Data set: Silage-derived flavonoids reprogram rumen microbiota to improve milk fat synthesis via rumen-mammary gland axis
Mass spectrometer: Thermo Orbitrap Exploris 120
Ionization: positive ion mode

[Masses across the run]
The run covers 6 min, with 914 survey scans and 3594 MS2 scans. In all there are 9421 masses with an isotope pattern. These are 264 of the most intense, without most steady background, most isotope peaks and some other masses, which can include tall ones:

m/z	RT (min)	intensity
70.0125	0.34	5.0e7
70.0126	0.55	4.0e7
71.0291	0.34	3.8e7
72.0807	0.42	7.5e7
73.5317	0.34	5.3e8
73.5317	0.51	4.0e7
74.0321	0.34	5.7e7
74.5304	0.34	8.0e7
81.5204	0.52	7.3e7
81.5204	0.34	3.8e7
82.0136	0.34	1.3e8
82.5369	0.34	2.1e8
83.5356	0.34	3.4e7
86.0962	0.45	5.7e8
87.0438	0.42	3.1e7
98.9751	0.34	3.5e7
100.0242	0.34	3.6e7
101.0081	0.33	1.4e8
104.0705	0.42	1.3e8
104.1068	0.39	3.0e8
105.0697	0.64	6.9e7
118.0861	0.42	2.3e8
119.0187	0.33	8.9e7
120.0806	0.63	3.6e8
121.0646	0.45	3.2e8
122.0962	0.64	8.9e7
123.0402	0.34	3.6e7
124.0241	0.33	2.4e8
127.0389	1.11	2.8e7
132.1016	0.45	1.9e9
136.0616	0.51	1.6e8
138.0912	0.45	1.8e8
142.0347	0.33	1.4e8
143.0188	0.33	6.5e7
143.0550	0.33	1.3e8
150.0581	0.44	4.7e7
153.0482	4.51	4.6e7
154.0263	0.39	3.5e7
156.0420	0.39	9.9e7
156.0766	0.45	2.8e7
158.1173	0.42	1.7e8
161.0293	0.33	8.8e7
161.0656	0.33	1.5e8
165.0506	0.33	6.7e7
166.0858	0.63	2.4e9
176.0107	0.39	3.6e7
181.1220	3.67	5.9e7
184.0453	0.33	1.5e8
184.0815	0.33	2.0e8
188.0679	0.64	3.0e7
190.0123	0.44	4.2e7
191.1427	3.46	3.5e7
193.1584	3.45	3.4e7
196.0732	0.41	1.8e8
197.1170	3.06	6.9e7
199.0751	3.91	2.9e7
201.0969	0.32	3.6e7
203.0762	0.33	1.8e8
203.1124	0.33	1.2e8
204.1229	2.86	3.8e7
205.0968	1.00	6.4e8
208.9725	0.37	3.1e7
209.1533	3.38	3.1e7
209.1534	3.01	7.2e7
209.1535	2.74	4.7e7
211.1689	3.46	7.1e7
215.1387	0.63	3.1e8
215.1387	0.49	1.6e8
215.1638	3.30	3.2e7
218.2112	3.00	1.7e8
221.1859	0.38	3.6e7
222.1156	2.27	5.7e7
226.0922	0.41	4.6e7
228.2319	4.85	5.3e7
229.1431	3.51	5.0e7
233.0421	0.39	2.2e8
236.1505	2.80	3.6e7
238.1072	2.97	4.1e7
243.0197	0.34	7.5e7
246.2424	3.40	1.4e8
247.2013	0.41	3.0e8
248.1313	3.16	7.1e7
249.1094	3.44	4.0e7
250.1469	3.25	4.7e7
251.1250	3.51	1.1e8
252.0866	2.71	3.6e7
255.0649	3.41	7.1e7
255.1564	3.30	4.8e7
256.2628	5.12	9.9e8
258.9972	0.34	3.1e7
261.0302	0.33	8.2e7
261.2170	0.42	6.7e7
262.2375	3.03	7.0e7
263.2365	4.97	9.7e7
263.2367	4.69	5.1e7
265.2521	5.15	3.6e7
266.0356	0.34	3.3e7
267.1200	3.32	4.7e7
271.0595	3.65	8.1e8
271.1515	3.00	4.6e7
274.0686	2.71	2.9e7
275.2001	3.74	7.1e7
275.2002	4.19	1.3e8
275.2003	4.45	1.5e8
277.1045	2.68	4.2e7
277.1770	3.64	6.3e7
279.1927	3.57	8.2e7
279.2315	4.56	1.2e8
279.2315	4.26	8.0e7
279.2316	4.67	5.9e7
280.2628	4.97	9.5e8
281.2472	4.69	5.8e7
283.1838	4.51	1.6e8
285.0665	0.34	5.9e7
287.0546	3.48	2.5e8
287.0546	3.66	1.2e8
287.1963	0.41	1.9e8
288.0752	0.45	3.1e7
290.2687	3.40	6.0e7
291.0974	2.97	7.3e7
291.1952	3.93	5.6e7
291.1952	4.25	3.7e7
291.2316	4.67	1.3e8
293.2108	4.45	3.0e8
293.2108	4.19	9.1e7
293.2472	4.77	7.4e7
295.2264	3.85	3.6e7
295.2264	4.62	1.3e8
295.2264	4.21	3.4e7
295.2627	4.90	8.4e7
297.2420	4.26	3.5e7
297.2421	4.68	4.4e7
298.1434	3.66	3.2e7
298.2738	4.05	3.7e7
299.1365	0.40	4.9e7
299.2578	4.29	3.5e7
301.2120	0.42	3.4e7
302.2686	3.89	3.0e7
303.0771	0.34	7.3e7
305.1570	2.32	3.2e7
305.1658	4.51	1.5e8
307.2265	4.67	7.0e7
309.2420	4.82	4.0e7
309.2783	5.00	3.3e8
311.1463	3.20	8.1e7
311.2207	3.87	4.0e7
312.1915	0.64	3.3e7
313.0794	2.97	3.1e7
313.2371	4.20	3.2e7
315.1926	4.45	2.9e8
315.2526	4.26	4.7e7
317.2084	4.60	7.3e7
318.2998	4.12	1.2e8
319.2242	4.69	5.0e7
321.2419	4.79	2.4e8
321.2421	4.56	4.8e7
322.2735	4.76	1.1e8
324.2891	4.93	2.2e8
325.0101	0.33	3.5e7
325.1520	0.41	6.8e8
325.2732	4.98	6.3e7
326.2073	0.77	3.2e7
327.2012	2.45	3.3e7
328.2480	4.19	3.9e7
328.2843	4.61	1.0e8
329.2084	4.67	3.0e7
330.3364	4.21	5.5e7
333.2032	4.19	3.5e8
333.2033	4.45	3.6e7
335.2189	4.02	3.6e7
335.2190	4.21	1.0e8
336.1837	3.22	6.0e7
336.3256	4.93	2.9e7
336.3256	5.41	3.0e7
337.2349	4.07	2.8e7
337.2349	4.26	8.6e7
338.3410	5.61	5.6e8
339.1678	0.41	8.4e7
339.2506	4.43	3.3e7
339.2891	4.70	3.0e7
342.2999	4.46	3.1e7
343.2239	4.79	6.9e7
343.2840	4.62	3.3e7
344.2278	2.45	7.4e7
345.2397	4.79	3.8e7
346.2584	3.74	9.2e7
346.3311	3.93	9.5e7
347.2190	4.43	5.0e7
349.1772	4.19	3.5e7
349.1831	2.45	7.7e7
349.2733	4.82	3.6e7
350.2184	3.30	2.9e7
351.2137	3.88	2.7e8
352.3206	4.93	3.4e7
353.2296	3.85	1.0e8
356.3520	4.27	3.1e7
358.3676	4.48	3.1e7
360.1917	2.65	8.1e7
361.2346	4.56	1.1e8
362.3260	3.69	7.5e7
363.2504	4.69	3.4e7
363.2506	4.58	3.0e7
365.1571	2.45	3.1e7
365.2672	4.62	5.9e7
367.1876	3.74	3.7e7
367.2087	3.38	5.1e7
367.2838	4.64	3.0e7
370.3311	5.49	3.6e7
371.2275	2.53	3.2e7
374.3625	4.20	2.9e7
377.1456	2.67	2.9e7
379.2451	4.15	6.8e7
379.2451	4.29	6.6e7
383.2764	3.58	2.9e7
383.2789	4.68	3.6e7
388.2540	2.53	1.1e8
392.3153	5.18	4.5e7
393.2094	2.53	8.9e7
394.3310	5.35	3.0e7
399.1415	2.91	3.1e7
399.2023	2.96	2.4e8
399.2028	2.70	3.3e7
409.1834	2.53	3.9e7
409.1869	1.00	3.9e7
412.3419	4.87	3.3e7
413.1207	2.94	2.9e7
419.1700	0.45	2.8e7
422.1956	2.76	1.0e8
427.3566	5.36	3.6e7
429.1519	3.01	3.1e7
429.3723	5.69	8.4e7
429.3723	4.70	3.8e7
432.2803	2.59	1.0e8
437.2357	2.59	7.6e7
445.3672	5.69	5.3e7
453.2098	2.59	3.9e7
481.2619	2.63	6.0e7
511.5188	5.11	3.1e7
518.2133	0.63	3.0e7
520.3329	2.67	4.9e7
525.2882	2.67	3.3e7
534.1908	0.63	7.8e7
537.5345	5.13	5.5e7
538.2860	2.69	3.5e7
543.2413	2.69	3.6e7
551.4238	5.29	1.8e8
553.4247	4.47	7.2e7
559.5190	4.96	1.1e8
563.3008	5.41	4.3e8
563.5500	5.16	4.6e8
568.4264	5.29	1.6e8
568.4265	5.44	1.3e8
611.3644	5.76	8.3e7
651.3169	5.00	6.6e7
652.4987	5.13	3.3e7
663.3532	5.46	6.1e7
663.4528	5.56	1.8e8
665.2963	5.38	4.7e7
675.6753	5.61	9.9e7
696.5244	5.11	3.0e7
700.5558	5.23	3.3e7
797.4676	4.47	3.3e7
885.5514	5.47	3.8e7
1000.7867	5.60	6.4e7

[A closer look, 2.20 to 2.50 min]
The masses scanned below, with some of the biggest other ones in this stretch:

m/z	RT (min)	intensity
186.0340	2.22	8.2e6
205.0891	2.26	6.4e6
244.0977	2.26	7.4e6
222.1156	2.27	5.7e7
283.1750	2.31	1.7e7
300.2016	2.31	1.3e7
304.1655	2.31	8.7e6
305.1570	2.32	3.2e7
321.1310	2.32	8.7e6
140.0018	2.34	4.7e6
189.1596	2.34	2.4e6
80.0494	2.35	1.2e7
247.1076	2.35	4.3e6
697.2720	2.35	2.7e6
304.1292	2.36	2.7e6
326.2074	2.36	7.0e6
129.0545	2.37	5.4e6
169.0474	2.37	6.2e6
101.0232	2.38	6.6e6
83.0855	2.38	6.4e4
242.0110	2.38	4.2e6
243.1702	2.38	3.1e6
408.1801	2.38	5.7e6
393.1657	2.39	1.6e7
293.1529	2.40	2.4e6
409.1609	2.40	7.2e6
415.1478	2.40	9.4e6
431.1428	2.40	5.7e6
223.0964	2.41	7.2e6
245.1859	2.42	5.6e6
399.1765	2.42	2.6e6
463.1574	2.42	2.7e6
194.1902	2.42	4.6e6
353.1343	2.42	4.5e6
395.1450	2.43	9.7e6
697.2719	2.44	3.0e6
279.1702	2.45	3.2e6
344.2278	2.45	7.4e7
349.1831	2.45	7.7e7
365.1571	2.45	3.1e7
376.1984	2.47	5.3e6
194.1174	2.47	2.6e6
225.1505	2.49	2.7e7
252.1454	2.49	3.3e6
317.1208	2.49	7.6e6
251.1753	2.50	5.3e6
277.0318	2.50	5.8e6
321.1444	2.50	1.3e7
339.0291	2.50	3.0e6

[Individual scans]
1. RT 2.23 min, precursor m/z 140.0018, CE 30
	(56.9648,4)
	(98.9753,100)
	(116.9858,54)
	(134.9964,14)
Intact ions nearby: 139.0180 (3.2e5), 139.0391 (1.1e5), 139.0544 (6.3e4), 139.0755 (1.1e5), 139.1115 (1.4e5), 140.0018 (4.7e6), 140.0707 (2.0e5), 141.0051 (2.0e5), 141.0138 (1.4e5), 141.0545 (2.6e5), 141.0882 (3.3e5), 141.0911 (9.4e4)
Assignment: Reads as inorganic or metal-containing ion.

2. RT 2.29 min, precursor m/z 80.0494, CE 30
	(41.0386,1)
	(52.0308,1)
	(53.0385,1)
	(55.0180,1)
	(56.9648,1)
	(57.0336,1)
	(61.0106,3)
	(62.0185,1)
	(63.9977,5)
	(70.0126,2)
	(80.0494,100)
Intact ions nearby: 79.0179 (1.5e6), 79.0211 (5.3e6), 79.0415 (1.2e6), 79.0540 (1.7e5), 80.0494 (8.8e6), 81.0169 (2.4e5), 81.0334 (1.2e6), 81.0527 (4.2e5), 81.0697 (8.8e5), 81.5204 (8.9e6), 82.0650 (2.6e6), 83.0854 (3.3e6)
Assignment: Ion formula probably C5H6N+.

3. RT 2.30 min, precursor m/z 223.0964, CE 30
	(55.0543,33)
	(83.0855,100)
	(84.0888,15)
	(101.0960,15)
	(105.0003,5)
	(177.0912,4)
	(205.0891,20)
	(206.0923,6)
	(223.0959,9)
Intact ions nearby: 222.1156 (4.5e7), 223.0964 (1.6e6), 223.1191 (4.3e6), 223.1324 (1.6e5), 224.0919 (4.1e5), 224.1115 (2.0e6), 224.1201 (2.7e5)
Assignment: C12H15O4+; most likely C12H14O4 as [M+H]+. No structure assigned.
Assigned peaks: 55.0543 C4H7+; 83.0855 C6H11+; 177.0912 C11H13O2+; 223.0959 C12H15O4+ precursor

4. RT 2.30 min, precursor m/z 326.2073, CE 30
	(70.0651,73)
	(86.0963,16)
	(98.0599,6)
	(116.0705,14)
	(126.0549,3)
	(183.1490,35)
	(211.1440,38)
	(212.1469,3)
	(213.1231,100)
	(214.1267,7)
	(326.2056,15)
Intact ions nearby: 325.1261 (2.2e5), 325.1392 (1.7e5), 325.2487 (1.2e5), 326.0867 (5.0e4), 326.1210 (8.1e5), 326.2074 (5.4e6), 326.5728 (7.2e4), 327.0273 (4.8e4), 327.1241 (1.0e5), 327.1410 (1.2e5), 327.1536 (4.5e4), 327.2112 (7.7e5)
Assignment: [M+H]+ of C16H27N3O4; a weak lead is Ile-Pro-Pro, CCC(C)C(N)C(=O)N1CCCC1C(=O)N1CCCC1C(=O)O or something close to it. Class: Polypeptides.
Assigned peaks: 70.0651 C4H8N+; 86.0963 C5H12N+; 98.0599 C5H8NO+; 116.0705 C5H10NO2+; 183.1490 C10H19N2O+; 211.1440 C11H19N2O2+; 213.1231 C10H17N2O3+; 326.2056 C16H28N3O4+ precursor

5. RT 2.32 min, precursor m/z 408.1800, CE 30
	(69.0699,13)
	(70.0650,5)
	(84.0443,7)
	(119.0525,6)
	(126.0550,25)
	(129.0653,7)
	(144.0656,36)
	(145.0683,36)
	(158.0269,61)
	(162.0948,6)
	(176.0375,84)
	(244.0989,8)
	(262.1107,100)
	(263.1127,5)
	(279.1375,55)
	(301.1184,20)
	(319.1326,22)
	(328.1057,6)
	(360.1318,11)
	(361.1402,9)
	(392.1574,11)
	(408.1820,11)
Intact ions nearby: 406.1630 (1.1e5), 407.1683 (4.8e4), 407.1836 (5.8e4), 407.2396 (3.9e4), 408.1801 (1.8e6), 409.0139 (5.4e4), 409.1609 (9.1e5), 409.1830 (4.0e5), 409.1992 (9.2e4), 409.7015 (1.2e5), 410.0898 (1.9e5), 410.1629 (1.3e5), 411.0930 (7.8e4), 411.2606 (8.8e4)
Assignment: Ion formula probably C16H30N3O7S+.
Assigned peaks: 69.0699 C5H9+; 70.0650 C4H8N+; 84.0443 C4H6NO+; 119.0525 C5H11OS+; 126.0550 C6H8NO2+; 129.0653 C5H9N2O2+; 144.0656 C6H10NO3+; 145.0683 C7H13OS+; 158.0269 C6H8NO2S+; 162.0948 C7H16NOS+; 176.0375 C6H10NO3S+; 262.1107 C11H20NO4S+; 279.1375 C11H23N2O4S+; 319.1326 C13H23N2O5S+; 408.1820 C16H30N3O7S+ precursor

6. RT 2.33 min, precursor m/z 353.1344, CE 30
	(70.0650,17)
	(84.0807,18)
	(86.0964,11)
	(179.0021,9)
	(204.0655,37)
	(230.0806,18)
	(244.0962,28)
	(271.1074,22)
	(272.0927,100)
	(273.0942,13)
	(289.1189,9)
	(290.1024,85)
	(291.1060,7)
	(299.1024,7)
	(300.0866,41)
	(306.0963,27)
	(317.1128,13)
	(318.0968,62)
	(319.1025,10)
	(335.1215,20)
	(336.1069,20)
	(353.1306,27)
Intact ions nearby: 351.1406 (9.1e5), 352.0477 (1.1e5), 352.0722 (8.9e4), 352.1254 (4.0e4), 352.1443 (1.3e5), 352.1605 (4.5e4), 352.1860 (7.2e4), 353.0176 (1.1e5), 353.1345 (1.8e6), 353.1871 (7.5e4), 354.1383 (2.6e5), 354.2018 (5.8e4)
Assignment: Ion formula probably C16H21N2O7+.
Assigned peaks: 70.0650 C4H8N+; 84.0807 C5H10N+; 86.0964 C5H12N+; 204.0655 C11H10NO3+; 230.0806 C13H12NO3+; 244.0962 C14H14NO3+; 271.1074 C15H15N2O3+; 289.1189 C15H17N2O4+; 290.1024 C15H16NO5+; 299.1024 C16H15N2O4+; 300.0866 C16H14NO5+; 306.0963 C15H16NO6+; 317.1128 C16H17N2O5+; 318.0968 C16H16NO6+; 336.1069 C16H18NO7+; 353.1306 C16H21N2O7+ precursor

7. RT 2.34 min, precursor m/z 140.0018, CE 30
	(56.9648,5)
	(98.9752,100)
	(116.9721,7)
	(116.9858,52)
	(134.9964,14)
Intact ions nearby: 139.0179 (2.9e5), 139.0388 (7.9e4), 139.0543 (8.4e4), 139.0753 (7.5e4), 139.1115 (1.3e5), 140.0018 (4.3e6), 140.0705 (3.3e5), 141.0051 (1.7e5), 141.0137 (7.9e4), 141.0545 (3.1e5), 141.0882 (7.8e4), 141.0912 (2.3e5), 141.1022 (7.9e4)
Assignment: Reads as inorganic or metal-containing ion.

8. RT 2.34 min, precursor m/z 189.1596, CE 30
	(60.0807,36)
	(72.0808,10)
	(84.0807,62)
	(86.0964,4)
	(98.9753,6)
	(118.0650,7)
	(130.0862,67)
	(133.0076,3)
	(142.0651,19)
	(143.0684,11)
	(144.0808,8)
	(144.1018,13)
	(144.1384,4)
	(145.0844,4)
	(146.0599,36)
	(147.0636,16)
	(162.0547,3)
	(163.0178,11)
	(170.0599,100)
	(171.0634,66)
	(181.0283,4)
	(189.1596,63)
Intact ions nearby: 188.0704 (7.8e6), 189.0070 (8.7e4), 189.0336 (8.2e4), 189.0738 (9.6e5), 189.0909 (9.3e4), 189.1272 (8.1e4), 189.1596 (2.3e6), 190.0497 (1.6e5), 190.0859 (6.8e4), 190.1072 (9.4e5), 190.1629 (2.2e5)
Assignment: The ion is C9H21N2O2+.

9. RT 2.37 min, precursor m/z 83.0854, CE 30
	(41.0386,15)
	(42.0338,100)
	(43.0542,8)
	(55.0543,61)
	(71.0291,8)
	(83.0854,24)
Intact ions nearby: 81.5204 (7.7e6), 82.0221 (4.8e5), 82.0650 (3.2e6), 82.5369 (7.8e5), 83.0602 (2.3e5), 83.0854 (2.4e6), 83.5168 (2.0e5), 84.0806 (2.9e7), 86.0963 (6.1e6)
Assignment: The ion is C6H11+.

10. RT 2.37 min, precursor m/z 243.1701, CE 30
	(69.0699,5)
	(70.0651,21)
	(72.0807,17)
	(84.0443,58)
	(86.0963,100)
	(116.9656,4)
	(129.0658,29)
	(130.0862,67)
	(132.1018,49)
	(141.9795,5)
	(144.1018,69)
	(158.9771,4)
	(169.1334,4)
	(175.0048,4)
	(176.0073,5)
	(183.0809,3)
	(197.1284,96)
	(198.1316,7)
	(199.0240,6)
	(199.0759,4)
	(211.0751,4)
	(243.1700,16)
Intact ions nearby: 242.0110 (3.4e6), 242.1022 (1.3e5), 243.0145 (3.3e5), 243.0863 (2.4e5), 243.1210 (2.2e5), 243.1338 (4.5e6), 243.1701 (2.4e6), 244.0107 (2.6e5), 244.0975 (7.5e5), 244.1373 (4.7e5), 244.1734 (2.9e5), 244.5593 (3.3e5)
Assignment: The ion is C12H23N2O3+. Class: Carboxylic acids and derivatives.
Assigned peaks: 69.0699 C5H9+; 70.0651 C4H8N+; 72.0807 C4H10N+; 84.0443 C4H6NO+; 86.0963 C5H12N+; 129.0658 C5H9N2O2+; 130.0862 C6H12NO2+; 132.1018 C6H14NO2+; 144.1018 C7H14NO2+; 197.1284 C10H17N2O2+; 243.1700 C12H23N2O3+ precursor

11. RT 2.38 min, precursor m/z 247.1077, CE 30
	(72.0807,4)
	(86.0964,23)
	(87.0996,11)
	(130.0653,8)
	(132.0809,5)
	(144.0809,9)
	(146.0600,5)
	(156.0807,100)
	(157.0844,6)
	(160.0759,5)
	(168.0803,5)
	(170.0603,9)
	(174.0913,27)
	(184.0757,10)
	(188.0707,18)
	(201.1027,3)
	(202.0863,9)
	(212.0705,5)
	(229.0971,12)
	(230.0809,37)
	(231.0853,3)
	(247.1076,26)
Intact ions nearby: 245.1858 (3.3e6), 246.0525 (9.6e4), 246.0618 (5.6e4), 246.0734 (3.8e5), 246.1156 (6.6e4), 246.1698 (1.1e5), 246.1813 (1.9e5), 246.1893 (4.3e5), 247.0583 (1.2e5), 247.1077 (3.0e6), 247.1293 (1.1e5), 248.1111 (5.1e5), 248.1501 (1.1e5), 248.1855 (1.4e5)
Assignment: C13H15N2O3+; most likely C13H14N2O3 as [M+H]+. No structure assigned.
Structure candidates for C13H14N2O3 [M+H]+, most likely first: O=C(O)C1Cc2c([nH]c3ccccc23)C(CO)N1 (43%); 2-amino-5-(1H-indol-3-yl)-4-oxopentanoic acid, NC(CC(=O)Cc1c[nH]c2ccccc12)C(=O)O (4%); not listed (53%)
Assigned peaks: 130.0653 C9H8N+; 132.0809 C9H10N+; 144.0809 C10H10N+; 146.0600 C9H8NO+; 156.0807 C11H10N+; 160.0759 C10H10NO+; 168.0803 C12H10N+; 170.0603 C11H8NO+; 174.0913 C11H12NO+; 184.0757 C12H10NO+; 188.0707 C11H10NO2+; 202.0863 C12H12NO2+; 212.0705 C13H10NO2+; 229.0971 C13H13N2O2+; 230.0809 C13H12NO3+; 247.1076 C13H15N2O3+ precursor

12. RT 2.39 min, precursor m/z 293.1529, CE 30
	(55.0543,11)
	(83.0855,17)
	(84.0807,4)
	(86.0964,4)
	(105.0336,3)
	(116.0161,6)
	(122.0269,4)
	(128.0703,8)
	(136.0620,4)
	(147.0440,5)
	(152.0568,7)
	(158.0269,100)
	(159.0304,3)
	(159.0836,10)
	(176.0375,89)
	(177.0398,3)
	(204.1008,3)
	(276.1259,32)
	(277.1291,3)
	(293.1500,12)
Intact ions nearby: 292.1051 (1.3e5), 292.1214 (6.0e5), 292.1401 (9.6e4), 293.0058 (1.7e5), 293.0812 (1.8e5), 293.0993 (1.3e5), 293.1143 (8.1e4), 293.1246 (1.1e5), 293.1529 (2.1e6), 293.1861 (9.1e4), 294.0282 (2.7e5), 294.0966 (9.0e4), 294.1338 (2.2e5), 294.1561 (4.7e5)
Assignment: C12H25N2O4S+; most likely C12H21NO4S as [M+NH4]+. No structure assigned.
Assigned peaks: 55.0543 C4H7+; 83.0855 C6H11+; 116.0161 C4H6NOS+; 128.0703 C6H10NO2+; 147.0440 C9H7O2+; 158.0269 C6H8NO2S+; 159.0836 C8H15OS+; 176.0375 C6H10NO3S+; 276.1259 C12H22NO4S+; 293.1500 C12H25N2O4S+ precursor

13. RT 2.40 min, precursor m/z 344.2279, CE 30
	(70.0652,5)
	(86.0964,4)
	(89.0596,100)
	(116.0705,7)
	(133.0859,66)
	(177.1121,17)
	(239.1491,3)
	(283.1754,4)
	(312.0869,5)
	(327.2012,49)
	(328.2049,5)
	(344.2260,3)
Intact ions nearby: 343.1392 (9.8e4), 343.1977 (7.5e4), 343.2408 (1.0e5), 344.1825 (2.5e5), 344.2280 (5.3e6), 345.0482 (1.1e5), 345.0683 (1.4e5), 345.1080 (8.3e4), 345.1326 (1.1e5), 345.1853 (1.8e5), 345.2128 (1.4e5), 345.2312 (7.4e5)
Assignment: [M+NH4]+ of C14H30O8: heptaethylene glycol, OCCOCCOCCOCCOCCOCCOCCO. Class: Organooxygen compounds.
Structure candidates for C14H30O8 [M+NH4]+, most likely first: heptaethylene glycol, OCCOCCOCCOCCOCCOCCOCCO (95%); not listed (5%)
Assigned peaks: 89.0596 C4H9O2+ from *CCOCCO; 133.0859 C6H13O3+ from *CCOCCOCCO; 177.1121 C8H17O4+ from *CCOCCOCCOCCO; 327.2012 C14H31O8+; 344.2260 C14H34NO8+ precursor

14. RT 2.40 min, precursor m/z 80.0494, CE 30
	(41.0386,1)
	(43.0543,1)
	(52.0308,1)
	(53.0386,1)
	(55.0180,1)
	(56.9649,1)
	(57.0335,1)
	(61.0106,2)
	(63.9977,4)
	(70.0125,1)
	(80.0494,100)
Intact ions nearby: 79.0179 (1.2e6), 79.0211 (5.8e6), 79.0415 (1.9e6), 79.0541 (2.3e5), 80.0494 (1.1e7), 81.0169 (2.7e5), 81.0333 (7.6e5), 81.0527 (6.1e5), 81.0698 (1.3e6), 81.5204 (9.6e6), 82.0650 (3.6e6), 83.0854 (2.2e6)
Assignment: Ion formula probably C5H6N+.

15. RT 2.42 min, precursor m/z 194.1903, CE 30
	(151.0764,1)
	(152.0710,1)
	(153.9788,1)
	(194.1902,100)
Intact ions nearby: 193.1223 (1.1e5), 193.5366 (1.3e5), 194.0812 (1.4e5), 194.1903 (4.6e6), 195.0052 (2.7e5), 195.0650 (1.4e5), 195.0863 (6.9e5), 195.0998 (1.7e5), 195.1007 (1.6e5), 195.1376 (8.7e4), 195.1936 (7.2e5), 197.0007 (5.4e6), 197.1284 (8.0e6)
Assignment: Ion formula probably C13H24N+.

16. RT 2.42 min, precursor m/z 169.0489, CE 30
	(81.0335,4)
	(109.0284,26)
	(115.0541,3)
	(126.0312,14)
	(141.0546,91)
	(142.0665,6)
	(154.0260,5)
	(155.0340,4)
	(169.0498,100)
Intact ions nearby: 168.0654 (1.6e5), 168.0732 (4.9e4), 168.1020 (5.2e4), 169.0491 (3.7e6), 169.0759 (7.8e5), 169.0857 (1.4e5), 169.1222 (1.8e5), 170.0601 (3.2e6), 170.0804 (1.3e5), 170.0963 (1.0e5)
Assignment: C8H9O4+; most likely C8H8O4 as [M+H]+. No structure assigned.
Assigned peaks: 109.0284 C6H5O2+; 126.0312 C6H6O3+•; 141.0546 C7H9O3+; 155.0340 C7H7O4+; 169.0498 C8H9O4+ precursor

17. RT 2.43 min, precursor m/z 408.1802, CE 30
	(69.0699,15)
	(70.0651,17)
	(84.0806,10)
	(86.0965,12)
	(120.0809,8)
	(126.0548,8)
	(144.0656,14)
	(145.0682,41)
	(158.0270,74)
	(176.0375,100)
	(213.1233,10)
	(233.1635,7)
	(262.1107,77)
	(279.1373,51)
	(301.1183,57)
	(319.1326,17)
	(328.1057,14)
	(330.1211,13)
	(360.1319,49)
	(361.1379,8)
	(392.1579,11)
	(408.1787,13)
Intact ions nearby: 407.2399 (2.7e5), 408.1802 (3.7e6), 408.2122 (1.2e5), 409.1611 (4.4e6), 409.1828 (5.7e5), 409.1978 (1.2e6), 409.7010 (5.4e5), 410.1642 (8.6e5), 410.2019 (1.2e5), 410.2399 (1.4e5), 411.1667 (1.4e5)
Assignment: Ion formula probably C16H30N3O7S+.
Assigned peaks: 69.0699 C5H9+; 70.0651 C4H8N+; 84.0806 C5H10N+; 86.0965 C5H12N+; 120.0809 C8H10N+; 126.0548 C6H8NO2+; 144.0656 C6H10NO3+; 145.0682 C7H13OS+; 158.0270 C6H8NO2S+; 176.0375 C6H10NO3S+; 213.1233 C10H17N2O3+; 262.1107 C11H20NO4S+; 279.1373 C11H23N2O4S+; 319.1326 C13H23N2O5S+; 408.1787 C16H30N3O7S+ precursor

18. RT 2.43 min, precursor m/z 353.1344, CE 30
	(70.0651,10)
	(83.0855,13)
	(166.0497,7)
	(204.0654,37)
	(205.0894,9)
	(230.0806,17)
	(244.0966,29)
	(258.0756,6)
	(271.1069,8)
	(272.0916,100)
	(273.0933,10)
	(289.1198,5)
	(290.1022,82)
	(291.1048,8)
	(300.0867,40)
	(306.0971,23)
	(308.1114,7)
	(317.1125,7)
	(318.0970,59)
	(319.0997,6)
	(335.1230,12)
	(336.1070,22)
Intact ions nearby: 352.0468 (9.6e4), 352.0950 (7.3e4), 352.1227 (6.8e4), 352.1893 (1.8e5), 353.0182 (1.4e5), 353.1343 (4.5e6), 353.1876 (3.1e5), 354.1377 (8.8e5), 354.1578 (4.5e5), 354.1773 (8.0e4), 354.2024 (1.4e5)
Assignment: Ion formula probably C16H21N2O7+.
Assigned peaks: 70.0651 C4H8N+; 83.0855 C6H11+; 166.0497 C8H8NO3+; 204.0654 C11H10NO3+; 230.0806 C13H12NO3+; 244.0966 C14H14NO3+; 258.0756 C14H12NO4+; 271.1069 C15H15N2O3+; 272.0916 C15H14NO4+; 290.1022 C15H16NO5+; 300.0867 C16H14NO5+; 306.0971 C15H16NO6+; 317.1125 C16H17N2O5+; 318.0970 C16H16NO6+; 335.1230 C16H19N2O6+; 336.1070 C16H18NO7+

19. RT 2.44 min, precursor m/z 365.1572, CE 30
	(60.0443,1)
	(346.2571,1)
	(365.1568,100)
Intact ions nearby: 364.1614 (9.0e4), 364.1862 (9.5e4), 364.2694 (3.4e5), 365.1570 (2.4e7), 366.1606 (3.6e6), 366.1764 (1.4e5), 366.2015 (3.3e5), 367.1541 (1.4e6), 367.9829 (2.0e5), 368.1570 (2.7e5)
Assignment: Appears at about the same time as scan 13, and together they fit one molecule, C14H30O8, as [M+NH4]+ there and [M+K]+ here. That would make the ion C14H30KO8+.

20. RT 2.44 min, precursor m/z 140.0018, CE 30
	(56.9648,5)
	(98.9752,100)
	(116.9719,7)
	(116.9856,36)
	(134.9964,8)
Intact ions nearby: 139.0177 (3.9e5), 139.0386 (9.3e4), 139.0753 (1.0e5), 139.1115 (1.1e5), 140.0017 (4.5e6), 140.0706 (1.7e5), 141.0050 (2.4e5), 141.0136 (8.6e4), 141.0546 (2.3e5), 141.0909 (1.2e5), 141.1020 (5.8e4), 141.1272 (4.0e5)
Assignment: Reads as inorganic or metal-containing ion.

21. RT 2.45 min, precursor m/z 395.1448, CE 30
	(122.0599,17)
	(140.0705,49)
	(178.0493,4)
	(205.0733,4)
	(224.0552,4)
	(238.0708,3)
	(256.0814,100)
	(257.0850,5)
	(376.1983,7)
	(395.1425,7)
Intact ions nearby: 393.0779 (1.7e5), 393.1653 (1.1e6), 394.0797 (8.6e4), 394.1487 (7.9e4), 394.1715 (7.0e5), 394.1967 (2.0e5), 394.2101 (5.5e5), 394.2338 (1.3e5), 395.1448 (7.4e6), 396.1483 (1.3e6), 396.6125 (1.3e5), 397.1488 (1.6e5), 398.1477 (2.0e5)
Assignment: By mass alone: 140.0705 C7H10NO2+, 122.0599 C7H8NO+. Tentative formulas, best first: C18H23N2O8+ 0.49. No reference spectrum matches.

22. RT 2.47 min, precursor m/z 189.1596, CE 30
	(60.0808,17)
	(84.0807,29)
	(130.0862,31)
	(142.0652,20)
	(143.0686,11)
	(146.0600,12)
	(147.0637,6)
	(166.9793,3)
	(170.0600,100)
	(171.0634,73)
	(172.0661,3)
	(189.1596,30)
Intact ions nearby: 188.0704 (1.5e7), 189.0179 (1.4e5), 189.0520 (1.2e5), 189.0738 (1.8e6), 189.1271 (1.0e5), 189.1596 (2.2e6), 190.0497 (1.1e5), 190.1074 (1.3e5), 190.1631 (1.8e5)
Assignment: The ion is C9H21N2O2+. Some main peaks are unassigned, so the spectrum may be mixed. The spectrum may be mixed.

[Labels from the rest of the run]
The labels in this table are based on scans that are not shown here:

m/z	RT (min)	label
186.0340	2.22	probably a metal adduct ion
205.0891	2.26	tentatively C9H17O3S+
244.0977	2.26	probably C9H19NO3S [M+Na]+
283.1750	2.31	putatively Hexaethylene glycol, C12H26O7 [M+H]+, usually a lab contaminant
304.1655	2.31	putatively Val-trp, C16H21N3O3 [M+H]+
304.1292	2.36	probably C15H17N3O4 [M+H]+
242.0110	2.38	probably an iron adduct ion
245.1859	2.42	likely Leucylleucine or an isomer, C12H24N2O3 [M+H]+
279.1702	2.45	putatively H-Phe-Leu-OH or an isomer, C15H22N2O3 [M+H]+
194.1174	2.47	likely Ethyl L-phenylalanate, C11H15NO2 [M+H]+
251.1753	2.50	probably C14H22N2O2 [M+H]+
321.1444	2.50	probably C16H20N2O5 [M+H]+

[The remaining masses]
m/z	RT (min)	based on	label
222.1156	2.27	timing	probably [M+H]+ of the molecule that gives 244.0977 (C9H19NO3S)
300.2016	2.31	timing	probably [M+NH4]+ of the molecule that gives 283.1750 (putatively Hexaethylene glycol), usually a lab contaminant
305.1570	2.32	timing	probably [M+Na]+ of the molecule that gives 283.1750 (putatively Hexaethylene glycol), usually a lab contaminant
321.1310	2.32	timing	probably [M+K]+ of the molecule that gives 283.1750 (putatively Hexaethylene glycol), usually a lab contaminant
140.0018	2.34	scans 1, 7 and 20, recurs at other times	probably an inorganic or metal-containing ion (perhaps background, or a peak's tail)
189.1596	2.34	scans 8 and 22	probably C9H21N2O2+
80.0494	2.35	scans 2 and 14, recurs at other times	tentatively C5H6N+ (perhaps background, or a peak's tail)
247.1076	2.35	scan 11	probably C13H14N2O3 [M+H]+
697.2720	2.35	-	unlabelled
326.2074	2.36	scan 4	tentatively Ile-Pro-Pro or an isomer, C16H27N3O4 [M+H]+
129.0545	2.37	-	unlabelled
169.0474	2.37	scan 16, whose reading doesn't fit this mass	unlabelled
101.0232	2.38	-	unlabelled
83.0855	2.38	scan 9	probably C6H11+
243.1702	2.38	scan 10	C12H23N2O3+
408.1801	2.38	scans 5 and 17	tentatively C16H30N3O7S+
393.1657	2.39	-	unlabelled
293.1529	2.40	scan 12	probably C12H21NO4S [M+NH4]+
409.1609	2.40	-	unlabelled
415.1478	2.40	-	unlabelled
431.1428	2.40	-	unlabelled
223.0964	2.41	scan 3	probably C12H14O4 [M+H]+
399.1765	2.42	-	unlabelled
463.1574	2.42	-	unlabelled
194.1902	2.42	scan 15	tentatively C13H24N+
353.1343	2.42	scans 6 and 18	tentatively C16H21N2O7+
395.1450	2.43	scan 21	unlabelled
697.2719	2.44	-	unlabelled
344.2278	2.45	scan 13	heptaethylene glycol, C14H30O8 [M+NH4]+, usually a lab contaminant
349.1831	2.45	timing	probably [M+Na]+ of the molecule that gives 344.2278 (heptaethylene glycol), usually a lab contaminant
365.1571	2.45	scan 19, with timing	probably [M+K]+ of the molecule that gives 344.2278 (heptaethylene glycol), usually a lab contaminant
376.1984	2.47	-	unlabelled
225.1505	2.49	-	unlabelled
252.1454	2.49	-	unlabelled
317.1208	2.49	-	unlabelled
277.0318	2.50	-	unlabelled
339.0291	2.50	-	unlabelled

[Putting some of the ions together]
- At 2.26 min, 2 masses probably come from one molecule, C9H19NO3S: 244.0977 [M+Na]+ and 222.1156 [M+H]+.
- At 2.31 min, 4 masses probably come from one molecule, putatively Hexaethylene glycol (C12H26O7), usually a lab contaminant: 283.1750 [M+H]+, 305.1570 [M+Na]+, 300.2016 [M+NH4]+ and 321.1310 [M+K]+.
- At 2.45 min, 3 masses probably come from one molecule, heptaethylene glycol (C14H30O8), usually a lab contaminant: 344.2278 [M+NH4]+, 349.1831 [M+Na]+ and 365.1571 [M+K]+.